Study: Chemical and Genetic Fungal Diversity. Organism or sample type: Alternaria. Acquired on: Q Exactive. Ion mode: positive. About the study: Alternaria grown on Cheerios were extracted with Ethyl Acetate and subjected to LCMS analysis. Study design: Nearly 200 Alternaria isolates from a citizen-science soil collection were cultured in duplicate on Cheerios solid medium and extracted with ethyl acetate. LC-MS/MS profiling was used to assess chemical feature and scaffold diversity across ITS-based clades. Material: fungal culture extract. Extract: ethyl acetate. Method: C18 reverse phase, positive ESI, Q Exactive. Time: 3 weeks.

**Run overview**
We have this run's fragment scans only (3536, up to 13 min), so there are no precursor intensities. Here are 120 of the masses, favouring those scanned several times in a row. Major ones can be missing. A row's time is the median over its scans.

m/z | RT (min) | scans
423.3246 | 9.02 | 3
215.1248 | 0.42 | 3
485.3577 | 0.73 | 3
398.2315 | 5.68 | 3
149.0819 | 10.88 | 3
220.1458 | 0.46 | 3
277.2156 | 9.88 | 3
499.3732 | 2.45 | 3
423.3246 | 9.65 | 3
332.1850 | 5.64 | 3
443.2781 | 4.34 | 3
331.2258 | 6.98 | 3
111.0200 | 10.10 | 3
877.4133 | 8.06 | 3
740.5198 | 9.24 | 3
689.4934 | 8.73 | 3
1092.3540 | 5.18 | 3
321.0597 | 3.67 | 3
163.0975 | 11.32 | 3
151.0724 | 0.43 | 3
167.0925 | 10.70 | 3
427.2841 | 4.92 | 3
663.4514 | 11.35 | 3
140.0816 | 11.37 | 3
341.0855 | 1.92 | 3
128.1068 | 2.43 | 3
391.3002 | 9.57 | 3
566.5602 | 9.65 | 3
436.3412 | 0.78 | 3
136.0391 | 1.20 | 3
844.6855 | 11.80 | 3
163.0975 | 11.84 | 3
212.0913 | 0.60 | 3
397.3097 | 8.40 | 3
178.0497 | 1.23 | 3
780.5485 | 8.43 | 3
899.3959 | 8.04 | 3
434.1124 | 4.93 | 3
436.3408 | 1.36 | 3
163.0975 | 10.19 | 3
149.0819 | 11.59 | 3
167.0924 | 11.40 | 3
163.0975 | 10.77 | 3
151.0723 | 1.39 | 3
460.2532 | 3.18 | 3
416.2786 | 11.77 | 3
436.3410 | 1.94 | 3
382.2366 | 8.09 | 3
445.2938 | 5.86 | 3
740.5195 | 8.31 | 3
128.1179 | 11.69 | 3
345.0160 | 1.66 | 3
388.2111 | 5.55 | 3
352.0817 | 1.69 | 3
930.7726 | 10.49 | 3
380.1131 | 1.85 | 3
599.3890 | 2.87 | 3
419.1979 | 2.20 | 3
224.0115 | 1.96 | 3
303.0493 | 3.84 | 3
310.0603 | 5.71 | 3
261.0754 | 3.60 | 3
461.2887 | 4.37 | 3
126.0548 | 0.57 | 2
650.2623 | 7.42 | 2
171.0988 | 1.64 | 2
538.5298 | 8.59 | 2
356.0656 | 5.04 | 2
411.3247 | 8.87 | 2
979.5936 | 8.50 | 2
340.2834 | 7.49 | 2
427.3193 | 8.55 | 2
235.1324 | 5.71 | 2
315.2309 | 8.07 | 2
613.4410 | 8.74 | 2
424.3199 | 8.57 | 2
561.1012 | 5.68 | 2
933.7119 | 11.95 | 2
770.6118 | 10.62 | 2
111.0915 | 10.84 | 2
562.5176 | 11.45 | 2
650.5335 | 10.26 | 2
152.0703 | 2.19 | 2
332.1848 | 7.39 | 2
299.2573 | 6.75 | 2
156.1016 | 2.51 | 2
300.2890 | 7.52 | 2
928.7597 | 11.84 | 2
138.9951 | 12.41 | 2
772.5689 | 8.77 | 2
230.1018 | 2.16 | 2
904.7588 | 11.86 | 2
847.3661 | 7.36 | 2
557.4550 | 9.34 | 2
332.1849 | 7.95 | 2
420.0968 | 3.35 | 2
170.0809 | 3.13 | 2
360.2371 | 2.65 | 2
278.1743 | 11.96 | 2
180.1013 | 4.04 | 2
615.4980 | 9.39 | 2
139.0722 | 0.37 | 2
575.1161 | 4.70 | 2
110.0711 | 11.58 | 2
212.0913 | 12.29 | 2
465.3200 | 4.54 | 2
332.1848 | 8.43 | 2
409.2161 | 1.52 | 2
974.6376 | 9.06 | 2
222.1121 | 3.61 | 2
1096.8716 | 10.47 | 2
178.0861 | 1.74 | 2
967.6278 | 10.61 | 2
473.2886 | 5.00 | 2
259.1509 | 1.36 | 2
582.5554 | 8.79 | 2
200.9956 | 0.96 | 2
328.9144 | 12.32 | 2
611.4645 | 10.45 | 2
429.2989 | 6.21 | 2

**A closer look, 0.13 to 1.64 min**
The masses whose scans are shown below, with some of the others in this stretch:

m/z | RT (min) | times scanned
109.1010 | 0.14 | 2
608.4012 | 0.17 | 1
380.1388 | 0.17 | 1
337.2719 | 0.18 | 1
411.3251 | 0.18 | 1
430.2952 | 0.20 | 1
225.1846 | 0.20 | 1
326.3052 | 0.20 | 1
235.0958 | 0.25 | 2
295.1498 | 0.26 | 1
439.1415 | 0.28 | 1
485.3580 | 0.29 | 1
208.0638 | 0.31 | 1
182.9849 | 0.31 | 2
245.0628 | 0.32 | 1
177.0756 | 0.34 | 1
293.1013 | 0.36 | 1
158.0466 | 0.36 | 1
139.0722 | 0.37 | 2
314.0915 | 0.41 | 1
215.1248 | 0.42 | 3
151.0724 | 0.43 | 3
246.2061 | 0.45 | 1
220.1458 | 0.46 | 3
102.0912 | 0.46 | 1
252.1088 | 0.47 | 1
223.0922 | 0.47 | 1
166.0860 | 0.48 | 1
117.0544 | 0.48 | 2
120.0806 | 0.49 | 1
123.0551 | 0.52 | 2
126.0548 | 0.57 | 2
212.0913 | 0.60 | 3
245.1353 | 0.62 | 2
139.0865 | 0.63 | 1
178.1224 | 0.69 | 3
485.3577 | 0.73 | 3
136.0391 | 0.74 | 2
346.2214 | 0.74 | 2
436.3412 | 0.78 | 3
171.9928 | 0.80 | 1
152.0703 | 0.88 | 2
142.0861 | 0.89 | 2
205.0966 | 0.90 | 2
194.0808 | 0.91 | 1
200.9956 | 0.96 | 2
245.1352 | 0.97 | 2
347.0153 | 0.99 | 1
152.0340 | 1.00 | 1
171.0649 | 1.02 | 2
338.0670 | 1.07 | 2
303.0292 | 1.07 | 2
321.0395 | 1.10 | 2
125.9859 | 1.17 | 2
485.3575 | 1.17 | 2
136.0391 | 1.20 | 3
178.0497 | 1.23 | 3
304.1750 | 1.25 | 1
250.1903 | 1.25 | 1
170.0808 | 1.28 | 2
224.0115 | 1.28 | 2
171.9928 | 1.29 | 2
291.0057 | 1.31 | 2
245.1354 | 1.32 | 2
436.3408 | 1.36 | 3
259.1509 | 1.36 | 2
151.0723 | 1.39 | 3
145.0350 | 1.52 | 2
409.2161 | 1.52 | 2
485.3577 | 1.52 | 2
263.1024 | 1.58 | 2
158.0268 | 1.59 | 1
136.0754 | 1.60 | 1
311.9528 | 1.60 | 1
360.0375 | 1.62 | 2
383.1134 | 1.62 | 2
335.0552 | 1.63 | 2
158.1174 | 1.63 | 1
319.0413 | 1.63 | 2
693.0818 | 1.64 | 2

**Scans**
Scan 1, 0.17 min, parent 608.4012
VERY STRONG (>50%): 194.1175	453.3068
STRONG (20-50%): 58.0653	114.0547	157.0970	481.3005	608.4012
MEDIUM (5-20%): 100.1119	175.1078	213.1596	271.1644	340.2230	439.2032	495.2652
Ion C31H54N5O7+, likely [M+H]+ of C31H53N5O7; structure open.
Fragment ions: 608.4012 C31H54N5O7+ (precursor); 481.3005 C24H41N4O6+; 453.3068 C23H41N4O5+; 340.2230 C17H30N3O4+; 271.1644 C13H23N2O4+; 213.1596 C11H21N2O2+; 194.1175 C11H16NO2+; 175.1078 C7H15N2O3+; 157.0970 C7H13N2O2+; 114.0547 C5H8NO2+; 100.1119 C6H14N+; 58.0653 C3H8N+
Candidates for C31H53N5O7 [M+H]+, with the chance of each: CCC(C)C1NC(=O)C2CCCN2C(=O)C(C(C)CC)OC(=O)CCNC(=O)C(C)N(C)C(=O)C(C(C)CC)N(C)C1=O 7%; CCC(C)C1N=C(O)C2CCCN2C(=O)C(CC(C)C)OC(=O)CCN=C(O)C(C)N(C)C(=O)C(C(C)CC)N(C)C1=O 6%; other 87%

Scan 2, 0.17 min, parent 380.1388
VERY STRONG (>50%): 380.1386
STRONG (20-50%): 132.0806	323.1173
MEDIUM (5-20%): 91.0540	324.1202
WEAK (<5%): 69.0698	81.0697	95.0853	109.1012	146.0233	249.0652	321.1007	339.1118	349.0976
C24H17N3O2, [M+H]+: Benzomalvin B or an isomer (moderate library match). CN1C(=O)c2ccccc2-n2c(nc3ccccc3c2=O)C1=Cc1ccccc1.
Fragment ions: 380.1386 C24H18N3O2+ (precursor); 349.0976 C23H13N2O2+ (loss of CH5N); 339.1118 C22H15N2O2+ (loss of C2H3N); 323.1173 C22H15N2O+ (loss of C2H3NO); 321.1007 C22H13N2O+ (loss of C2H5NO); 249.0652 C15H9N2O2+; 132.0806 C9H10N+; 91.0540 C7H7+

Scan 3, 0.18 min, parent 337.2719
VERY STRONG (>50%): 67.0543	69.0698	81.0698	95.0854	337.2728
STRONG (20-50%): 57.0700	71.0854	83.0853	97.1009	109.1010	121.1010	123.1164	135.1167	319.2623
The ion is C21H37O3+.
Fragment ions: 337.2728 C21H37O3+ (precursor); 319.2623 C21H35O2+ (loss of H2O); 135.1167 C10H15+; 123.1164 C9H15+; 121.1010 C9H13+; 109.1010 C8H13+; 97.1009 C7H13+; 95.0854 C7H11+; 83.0853 C6H11+; 81.0698 C6H9+; 71.0854 C5H11+; 69.0698 C5H9+; 67.0543 C5H7+; 57.0700 C4H9+

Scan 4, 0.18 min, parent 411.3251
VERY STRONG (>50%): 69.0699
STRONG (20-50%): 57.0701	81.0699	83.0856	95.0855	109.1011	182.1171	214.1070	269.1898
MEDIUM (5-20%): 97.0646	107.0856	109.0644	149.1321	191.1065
Best ion formula, uncertain: C28H43O2+.
Fragment ions: 269.1898 C19H25O+; 191.1065 C12H15O2+; 149.1321 C11H17+; 109.1011 C8H13+; 109.0644 C7H9O+; 107.0856 C8H11+; 97.0646 C6H9O+; 95.0855 C7H11+; 83.0856 C6H11+; 81.0699 C6H9+; 69.0699 C5H9+; 57.0701 C4H9+

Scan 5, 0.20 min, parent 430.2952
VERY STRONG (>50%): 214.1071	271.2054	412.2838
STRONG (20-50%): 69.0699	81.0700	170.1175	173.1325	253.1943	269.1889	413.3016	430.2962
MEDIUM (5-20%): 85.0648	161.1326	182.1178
The ion is C26H40NO4+.
Fragment ions: 430.2962 C26H40NO4+ (precursor); 412.2838 C26H38NO3+ (loss of H2O); 271.2054 C19H27O+; 269.1889 C19H25O+; 253.1943 C19H25+; 214.1071 C10H16NO4+; 182.1178 C10H16NO2+; 173.1325 C13H17+; 170.1175 C9H16NO2+; 161.1326 C12H17+; 85.0648 C5H9O+; 81.0700 C6H9+; 69.0699 C5H9+

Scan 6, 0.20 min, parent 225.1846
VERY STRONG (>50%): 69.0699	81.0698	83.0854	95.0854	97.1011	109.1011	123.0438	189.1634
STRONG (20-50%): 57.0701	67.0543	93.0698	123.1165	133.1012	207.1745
The ion is C14H25O2+.
Fragment ions: 207.1745 C14H23O+ (loss of H2O); 189.1634 C14H21+ (loss of 2 H2O); 123.1165 C9H15+; 109.1011 C8H13+; 97.1011 C7H13+; 95.0854 C7H11+; 93.0698 C7H9+; 83.0854 C6H11+; 81.0698 C6H9+; 69.0699 C5H9+; 67.0543 C5H7+; 57.0701 C4H9+

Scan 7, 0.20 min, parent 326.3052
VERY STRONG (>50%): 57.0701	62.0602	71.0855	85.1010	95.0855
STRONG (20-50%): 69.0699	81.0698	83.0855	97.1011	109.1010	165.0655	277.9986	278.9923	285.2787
Lipid: NAE 18:1 (C20H39NO2, [M+H]+). The chain is known only by its carbons and double bonds.
Fragment ions: 285.2787 C18H37O2+ (loss of C2H3N); 109.1010 C8H13+; 97.1011 C7H13+; 95.0855 C7H11+; 85.1010 C6H13+; 83.0855 C6H11+; 81.0698 C6H9+; 71.0855 C5H11+; 69.0699 C5H9+; 62.0602 C2H8NO+; 57.0701 C4H9+

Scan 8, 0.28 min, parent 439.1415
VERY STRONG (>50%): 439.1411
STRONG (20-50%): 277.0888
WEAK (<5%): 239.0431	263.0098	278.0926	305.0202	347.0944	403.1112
Ion C15H28NaO13+, likely [M+Na]+ of C15H28O13; structure open. Likely class: Glycerolipids.
Fragment ions: 439.1411 C15H28NaO13+ (precursor); 277.0888 C9H18NaO8+
Candidates for C15H28O13 [M+Na]+, with the chance of each: OCC(O)COC1OC(CO)C(OC2OC(CO)C(O)C(O)C2O)C(O)C1O 8%; OCC(O)COC1OC(COC2OC(CO)C(O)C(O)C2O)C(O)C(O)C1O 4%; 2-(D-glucopyranosyloxy)-3-hydroxypropyl D-galactopyranoside, OCC(COC1OC(CO)C(O)C(O)C1O)OC1OC(CO)C(O)C(O)C1O 4%; OCC1OC(OCC(O)COC2OC(CO)C(O)C(O)C2O)C(O)C(O)C1O 4%; other 80%

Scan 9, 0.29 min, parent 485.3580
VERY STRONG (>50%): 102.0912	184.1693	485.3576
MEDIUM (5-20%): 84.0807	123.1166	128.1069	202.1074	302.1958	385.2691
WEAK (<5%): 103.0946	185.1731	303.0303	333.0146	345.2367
Ion C26H49N2O6+, likely [M+H]+ of C26H48N2O6; structure open.
Fragment ions: 485.3576 C26H49N2O6+ (precursor); 385.2691 C20H37N2O5+; 302.1958 C15H28NO5+; 202.1074 C9H16NO4+; 184.1693 C11H22NO+; 128.1069 C7H14NO+; 123.1166 C9H15+; 102.0912 C5H12NO+; 84.0807 C5H10N+
Candidates for C26H48N2O6 [M+H]+, with the chance of each: CC1(C)CC(OC(=O)CCC(=O)OC2CC(C)(C)N(CCO)C(C)(C)C2)CC(C)(C)N1CCO 49%; CCON1C(C)(C)CC(OC(=O)CCC(=O)OC2CC(C)(C)N(OCC)C(C)(C)C2)CC1(C)C 5%; other 46%

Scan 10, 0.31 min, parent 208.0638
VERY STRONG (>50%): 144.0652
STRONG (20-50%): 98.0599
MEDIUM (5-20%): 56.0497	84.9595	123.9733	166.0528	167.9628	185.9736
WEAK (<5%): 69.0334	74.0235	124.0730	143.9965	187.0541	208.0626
Ion C7H14NO4S+, likely [M+H]+ of C7H13NO4S; structure open. Likely class: Carboxylic acids and derivatives.
Fragment ions: 208.0626 C7H14NO4S+ (precursor); 166.0528 C5H12NO3S+ (loss of C2H2O); 144.0652 C6H10NO3+ (loss of CH4OS); 98.0599 C5H8NO+; 74.0235 C2H4NO2+; 69.0334 C4H5O+; 56.0497 C3H6N+
Candidates for C7H13NO4S [M+H]+, with the chance of each: N-Acetylmethionine sulfoxide, CC(=O)NC(CCS(C)=O)C(=O)O 46%; other 54%

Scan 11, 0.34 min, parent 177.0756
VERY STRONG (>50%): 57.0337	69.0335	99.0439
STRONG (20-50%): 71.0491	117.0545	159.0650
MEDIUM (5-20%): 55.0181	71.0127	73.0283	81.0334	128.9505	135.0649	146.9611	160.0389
The ion is C7H13O5+.
Fragment ions: 159.0650 C7H11O4+ (loss of H2O); 135.0649 C5H11O4+ (loss of C2H2O); 117.0545 C5H9O3+ (loss of C2H4O2); 99.0439 C5H7O2+ (loss of C2H6O3); 81.0334 C5H5O+; 73.0283 C3H5O2+; 71.0491 C4H7O+; 71.0127 C3H3O2+; 69.0335 C4H5O+; 57.0337 C3H5O+; 55.0181 C3H3O+

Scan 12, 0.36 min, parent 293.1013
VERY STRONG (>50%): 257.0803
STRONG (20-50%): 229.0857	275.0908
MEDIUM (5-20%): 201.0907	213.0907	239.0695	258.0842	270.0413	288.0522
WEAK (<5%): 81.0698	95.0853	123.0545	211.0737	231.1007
[M+H]+ of C15H16O6. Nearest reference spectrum Altenuene, COc1cc(O)c2c(c1)C1=CC(O)C(O)CC1(C)OC2=O; the fit is partial, so an isomer is as likely.
Fragment ions: 275.0908 C15H15O5+ (loss of H2O); 257.0803 C15H13O4+ (loss of 2 H2O); 239.0695 C15H11O3+ (loss of 3 H2O); 231.1007 C14H15O3+ (loss of CH2O3); 229.0857 C14H13O3+ (loss of CH2O2 + H2O); 213.0907 C14H13O2+ (loss of CH4O4); 201.0907 C13H13O2+ (loss of C2H4O4)

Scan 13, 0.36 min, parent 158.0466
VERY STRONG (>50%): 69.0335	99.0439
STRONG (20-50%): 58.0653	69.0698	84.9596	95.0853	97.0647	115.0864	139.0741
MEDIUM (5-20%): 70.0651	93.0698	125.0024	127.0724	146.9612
By mass alone: 70.0651 C4H8N+, 69.0698 C5H9+, 69.0335 C4H5O+. No confident formula. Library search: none.

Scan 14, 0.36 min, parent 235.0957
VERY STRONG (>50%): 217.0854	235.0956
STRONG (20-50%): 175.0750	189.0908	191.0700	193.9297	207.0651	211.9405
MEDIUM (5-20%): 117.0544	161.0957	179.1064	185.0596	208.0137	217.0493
Ion C13H15O4+, likely [M+H]+ of C13H14O4; structure open.
Fragment ions: 235.0956 C13H15O4+ (precursor); 217.0854 C13H13O3+ (loss of H2O); 207.0651 C11H11O4+ (loss of C2H4); 191.0700 C11H11O3+ (loss of C2H4O); 189.0908 C12H13O2+ (loss of CH2O2); 185.0596 C12H9O2+; 179.1064 C11H15O2+ (loss of C2O2); 175.0750 C11H11O2+ (loss of C2H4O2); 161.0957 C11H13O+ (loss of C2H2O3); 117.0544 C5H9O3+

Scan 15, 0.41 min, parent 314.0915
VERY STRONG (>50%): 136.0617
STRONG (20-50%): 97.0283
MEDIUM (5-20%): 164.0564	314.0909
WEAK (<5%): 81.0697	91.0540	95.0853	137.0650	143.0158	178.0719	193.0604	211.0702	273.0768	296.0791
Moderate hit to 5'-Deoxy-5'-(methylsulfinyl)adenosine, CS(=O)CC1OC(n2cnc3c(N)ncnc32)C(O)C1O; C11H15N5O4S as [M+H]+. The formula is firmer than the structure.
Fragment ions: 314.0909 C11H16N5O4S+ (precursor); 178.0719 C7H8N5O+; 164.0564 C6H6N5O+; 143.0158 C6H7O2S+; 136.0617 C5H6N5+; 97.0283 C5H5O2+

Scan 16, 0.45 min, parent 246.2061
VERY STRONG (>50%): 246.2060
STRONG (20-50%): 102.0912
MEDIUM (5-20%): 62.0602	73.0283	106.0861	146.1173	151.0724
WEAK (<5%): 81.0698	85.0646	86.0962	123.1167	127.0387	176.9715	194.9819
The ion is C13H28NO3+.
Fragment ions: 246.2060 C13H28NO3+ (precursor); 146.1173 C7H16NO2+; 123.1167 C9H15+; 106.0861 C4H12NO2+; 102.0912 C5H12NO+; 86.0962 C5H12N+; 85.0646 C5H9O+; 81.0698 C6H9+; 73.0283 C3H5O2+; 62.0602 C2H8NO+

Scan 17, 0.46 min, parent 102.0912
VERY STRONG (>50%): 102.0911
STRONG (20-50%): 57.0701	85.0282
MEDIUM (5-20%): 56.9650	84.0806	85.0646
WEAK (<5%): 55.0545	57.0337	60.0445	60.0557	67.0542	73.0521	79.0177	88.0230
The ion is C5H12NO+.
Fragment ions: 102.0911 C5H12NO+ (precursor); 85.0646 C5H9O+ (loss of NH3); 84.0806 C5H10N+ (loss of H2O); 67.0542 C5H7+ (loss of H2O + NH3); 60.0445 C2H6NO+ (loss of C3H6); 57.0701 C4H9+ (loss of CH3NO); 57.0337 C3H5O+ (loss of C2H7N); 55.0545 C4H7+ (loss of CH5NO)

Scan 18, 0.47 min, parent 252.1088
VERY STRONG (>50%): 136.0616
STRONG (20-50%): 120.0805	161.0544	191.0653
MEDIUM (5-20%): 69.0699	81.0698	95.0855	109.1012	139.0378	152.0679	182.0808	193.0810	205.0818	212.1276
Ion C10H14N5O3+, likely [M+H]+ of C10H13N5O3; structure open.
Fragment ions: 139.0378 C7H7O3+; 136.0616 C5H6N5+; 120.0805 C8H10N+; 95.0855 C7H11+; 81.0698 C6H9+; 69.0699 C5H9+

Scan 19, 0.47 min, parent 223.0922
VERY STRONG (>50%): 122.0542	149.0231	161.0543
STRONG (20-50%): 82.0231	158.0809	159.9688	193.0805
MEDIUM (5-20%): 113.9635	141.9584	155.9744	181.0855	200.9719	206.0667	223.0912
Precursor loses NH3 to 206.0667. By mass alone: 158.0809 C7H12NO3+. No confident formula. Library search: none.

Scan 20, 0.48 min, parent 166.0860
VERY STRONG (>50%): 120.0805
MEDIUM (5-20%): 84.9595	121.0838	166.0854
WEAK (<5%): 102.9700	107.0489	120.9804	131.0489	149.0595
Level 2: Phenylalanine | C9H11NO2 | [M+H]+ | NC(Cc1ccccc1)C(=O)O.
Fragment ions: 166.0854 C9H12NO2+ (precursor); 149.0595 C9H9O2+ (loss of NH3); 131.0489 C9H7O+ (loss of H2O + NH3); 120.0805 C8H10N+ (loss of CH2O2); 107.0489 C7H7O+ (loss of C2H5NO)

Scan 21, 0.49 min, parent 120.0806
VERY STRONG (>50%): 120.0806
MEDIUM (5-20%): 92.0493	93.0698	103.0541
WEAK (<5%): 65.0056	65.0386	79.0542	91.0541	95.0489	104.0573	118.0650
The ion is C8H10N+.
Fragment ions: 120.0806 C8H10N+ (precursor); 103.0541 C8H7+ (loss of NH3); 93.0698 C7H9+ (loss of HCN); 92.0493 C6H6N+ (loss of C2H4); 91.0541 C7H7+ (loss of CH3N); 79.0542 C6H7+ (loss of C2H3N); 65.0386 C5H5+ (loss of C3H5N)

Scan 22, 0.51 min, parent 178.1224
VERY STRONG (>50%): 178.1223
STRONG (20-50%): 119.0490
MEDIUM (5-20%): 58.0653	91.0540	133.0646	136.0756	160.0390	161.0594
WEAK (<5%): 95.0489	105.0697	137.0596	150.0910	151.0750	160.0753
The ion is C11H16NO+.
Fragment ions: 178.1223 C11H16NO+ (precursor); 150.0910 C9H12NO+ (loss of C2H4); 136.0756 C8H10NO+ (loss of C3H6); 133.0646 C9H9O+ (loss of C2H7N); 119.0490 C8H7O+ (loss of C3H9N); 105.0697 C8H9+ (loss of C3H7NO); 95.0489 C6H7O+ (loss of C5H9N); 91.0540 C7H7+ (loss of C4H9NO); 58.0653 C3H8N+
Candidates for C11H16NO [M]+, with the chance of each: (2-formylphenyl)methyl-trimethylazanium, C[N+](C)(C)Cc1ccccc1C=O 25%; trimethyl(phenacyl)azanium, C[N+](C)(C)CC(=O)c1ccccc1 4%; (3-formylphenyl)methyl-trimethylazanium, C[N+](C)(C)Cc1cccc(C=O)c1 3%; other 68%

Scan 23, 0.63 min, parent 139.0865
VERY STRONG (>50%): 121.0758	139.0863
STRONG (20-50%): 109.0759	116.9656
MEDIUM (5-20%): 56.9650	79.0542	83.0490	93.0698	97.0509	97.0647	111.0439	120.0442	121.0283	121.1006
The ion is C7H11N2O+.
Fragment ions: 139.0863 C7H11N2O+ (precursor); 121.0758 C7H9N2+ (loss of H2O); 109.0759 C6H9N2+ (loss of CH2O); 97.0647 C6H9O+ (loss of CH2N2); 83.0490 C5H7O+ (loss of C2H4N2); 79.0542 C6H7+ (loss of CH4N2O)

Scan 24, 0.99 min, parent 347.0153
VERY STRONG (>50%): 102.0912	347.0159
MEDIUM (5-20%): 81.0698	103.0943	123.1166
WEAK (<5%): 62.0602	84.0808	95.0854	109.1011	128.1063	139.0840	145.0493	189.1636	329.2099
By mass alone: 123.1166 C9H15+, 102.0912 C5H12NO+, 81.0698 C6H9+. No confident formula. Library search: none.

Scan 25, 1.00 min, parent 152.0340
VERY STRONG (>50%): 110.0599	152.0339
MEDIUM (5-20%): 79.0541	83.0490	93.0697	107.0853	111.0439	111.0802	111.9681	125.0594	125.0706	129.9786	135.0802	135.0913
No confident formula. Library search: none.

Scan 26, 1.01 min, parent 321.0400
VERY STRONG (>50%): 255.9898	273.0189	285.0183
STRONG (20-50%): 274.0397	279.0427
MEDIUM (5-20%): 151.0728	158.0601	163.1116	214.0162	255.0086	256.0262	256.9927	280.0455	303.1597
Ion C12H15Cl2N2O4+, likely [M+H]+ of C12H14Cl2N2O4; structure open.
Fragment ions: 285.0183 C12H11Cl2N2O2+ (loss of 2 H2O); 279.0427 C11H15Cl2NO3+•; 273.0189 C11H11Cl2N2O2+ (loss of CH4O2); 255.0086 C11H9Cl2N2O+; 163.1116 C11H15O+; 158.0601 C10H8NO+
Candidates for C12H14Cl2N2O4 [M+H]+, with the chance of each: NC(=O)c1ccc(C(O)C(CO)NC(=O)C(Cl)Cl)cc1 44%; other 56%

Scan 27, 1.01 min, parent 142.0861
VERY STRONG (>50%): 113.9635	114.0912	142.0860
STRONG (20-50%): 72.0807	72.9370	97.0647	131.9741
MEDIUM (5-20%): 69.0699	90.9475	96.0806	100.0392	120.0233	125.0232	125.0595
The ion is C7H12NO2+.
Fragment ions: 142.0860 C7H12NO2+ (precursor); 125.0595 C7H9O2+ (loss of NH3); 114.0912 C6H12NO+ (loss of CO); 100.0392 C4H6NO2+ (loss of C3H6); 97.0647 C6H9O+ (loss of CH3NO); 96.0806 C6H10N+ (loss of CH2O2); 72.0807 C4H10N+ (loss of C3H2O2); 69.0699 C5H9+ (loss of C2H3NO2)

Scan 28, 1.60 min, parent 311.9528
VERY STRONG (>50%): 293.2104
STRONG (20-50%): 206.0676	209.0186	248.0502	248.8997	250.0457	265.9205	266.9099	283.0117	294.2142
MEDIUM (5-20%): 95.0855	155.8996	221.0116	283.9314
By mass alone: 95.0855 C7H11+. No confident formula. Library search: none.

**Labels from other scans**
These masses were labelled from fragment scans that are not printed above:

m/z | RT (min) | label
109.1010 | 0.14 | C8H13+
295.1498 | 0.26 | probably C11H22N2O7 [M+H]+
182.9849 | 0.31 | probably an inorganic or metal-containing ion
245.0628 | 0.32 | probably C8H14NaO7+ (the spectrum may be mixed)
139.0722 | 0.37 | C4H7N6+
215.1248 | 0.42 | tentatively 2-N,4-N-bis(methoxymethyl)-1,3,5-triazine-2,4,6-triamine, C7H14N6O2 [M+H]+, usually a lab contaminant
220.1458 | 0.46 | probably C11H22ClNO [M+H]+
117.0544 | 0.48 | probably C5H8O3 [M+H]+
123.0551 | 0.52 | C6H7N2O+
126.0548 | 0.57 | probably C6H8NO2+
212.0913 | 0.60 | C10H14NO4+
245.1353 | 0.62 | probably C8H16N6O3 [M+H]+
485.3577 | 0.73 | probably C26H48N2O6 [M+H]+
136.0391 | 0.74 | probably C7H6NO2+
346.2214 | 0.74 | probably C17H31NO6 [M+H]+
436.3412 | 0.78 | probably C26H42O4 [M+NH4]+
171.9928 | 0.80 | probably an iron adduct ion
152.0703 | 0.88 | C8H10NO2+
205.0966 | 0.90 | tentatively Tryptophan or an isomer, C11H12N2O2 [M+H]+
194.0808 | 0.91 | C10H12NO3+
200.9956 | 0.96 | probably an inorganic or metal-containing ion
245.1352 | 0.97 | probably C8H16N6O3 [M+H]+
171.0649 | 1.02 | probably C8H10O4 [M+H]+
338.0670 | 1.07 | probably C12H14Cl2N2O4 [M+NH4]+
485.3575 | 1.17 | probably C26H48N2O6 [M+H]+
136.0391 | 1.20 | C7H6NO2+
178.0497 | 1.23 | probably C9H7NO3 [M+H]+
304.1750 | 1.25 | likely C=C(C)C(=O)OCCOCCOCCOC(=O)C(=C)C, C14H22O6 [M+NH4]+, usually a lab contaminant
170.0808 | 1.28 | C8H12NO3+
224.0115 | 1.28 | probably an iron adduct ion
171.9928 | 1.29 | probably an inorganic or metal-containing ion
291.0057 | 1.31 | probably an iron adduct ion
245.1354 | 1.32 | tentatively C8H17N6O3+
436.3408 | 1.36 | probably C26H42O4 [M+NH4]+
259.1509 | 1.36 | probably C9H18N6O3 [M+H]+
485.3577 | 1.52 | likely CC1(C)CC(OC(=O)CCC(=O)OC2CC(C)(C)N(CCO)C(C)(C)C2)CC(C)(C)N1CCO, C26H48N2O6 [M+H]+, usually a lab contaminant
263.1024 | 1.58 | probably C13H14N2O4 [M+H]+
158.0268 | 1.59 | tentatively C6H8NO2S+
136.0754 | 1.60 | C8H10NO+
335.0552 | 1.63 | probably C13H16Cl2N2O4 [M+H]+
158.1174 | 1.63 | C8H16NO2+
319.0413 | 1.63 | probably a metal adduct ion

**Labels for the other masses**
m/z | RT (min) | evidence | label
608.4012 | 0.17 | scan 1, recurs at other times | probably C31H53N5O7 [M+H]+ (perhaps background, or a peak's tail)
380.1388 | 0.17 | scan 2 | tentatively Benzomalvin B or an isomer, C24H17N3O2 [M+H]+
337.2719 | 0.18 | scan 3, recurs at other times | C21H37O3+ (perhaps background, or a peak's tail)
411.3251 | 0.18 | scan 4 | tentatively C28H43O2+
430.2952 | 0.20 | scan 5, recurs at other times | C26H40NO4+ (perhaps background, or a peak's tail)
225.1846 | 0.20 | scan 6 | C14H25O2+
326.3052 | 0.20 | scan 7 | NAE 18:1, C20H39NO2 [M+H]+
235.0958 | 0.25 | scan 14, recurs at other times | probably C13H14O4 [M+H]+ (perhaps background, or a peak's tail)
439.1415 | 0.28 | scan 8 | probably C15H28O13 [M+Na]+
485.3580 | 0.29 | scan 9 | probably C26H48N2O6 [M+H]+
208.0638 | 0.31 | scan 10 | probably C7H13NO4S [M+H]+
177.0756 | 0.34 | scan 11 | C7H13O5+
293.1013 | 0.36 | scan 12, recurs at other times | tentatively Altenuene or an isomer, C15H16O6 [M+H]+ (perhaps background, or a peak's tail)
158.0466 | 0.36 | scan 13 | no label
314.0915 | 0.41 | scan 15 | tentatively 5'-Deoxy-5'-(methylsulfinyl)adenosine or an isomer, C11H15N5O4S [M+H]+
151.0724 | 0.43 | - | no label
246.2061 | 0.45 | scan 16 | C13H28NO3+
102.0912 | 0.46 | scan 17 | C5H12NO+
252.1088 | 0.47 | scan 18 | probably C10H13N5O3 [M+H]+
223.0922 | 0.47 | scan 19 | no label
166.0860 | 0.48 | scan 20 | putatively Phenylalanine, C9H11NO2 [M+H]+
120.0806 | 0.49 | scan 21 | C8H10N+
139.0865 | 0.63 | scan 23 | C7H11N2O+
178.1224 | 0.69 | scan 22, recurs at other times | C11H16NO+ (perhaps background, or a peak's tail)
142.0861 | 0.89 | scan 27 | C7H12NO2+
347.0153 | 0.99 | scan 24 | no label
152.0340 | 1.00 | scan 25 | no label
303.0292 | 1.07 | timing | probably [M+H-H2O]+ of the molecule that gives 321.0395 (C12H14Cl2N2O4)
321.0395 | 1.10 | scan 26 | probably C12H14Cl2N2O4 [M+H]+
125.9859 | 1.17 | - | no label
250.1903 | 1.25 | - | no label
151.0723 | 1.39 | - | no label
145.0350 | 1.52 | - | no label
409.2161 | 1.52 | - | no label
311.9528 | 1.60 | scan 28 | no label
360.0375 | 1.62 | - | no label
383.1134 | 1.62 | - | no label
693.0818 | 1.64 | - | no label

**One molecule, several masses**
- At 1.10 min, 2 masses probably come from one molecule, C12H14Cl2N2O4: 321.0395 [M+H]+ and 303.0292 [M+H-H2O]+.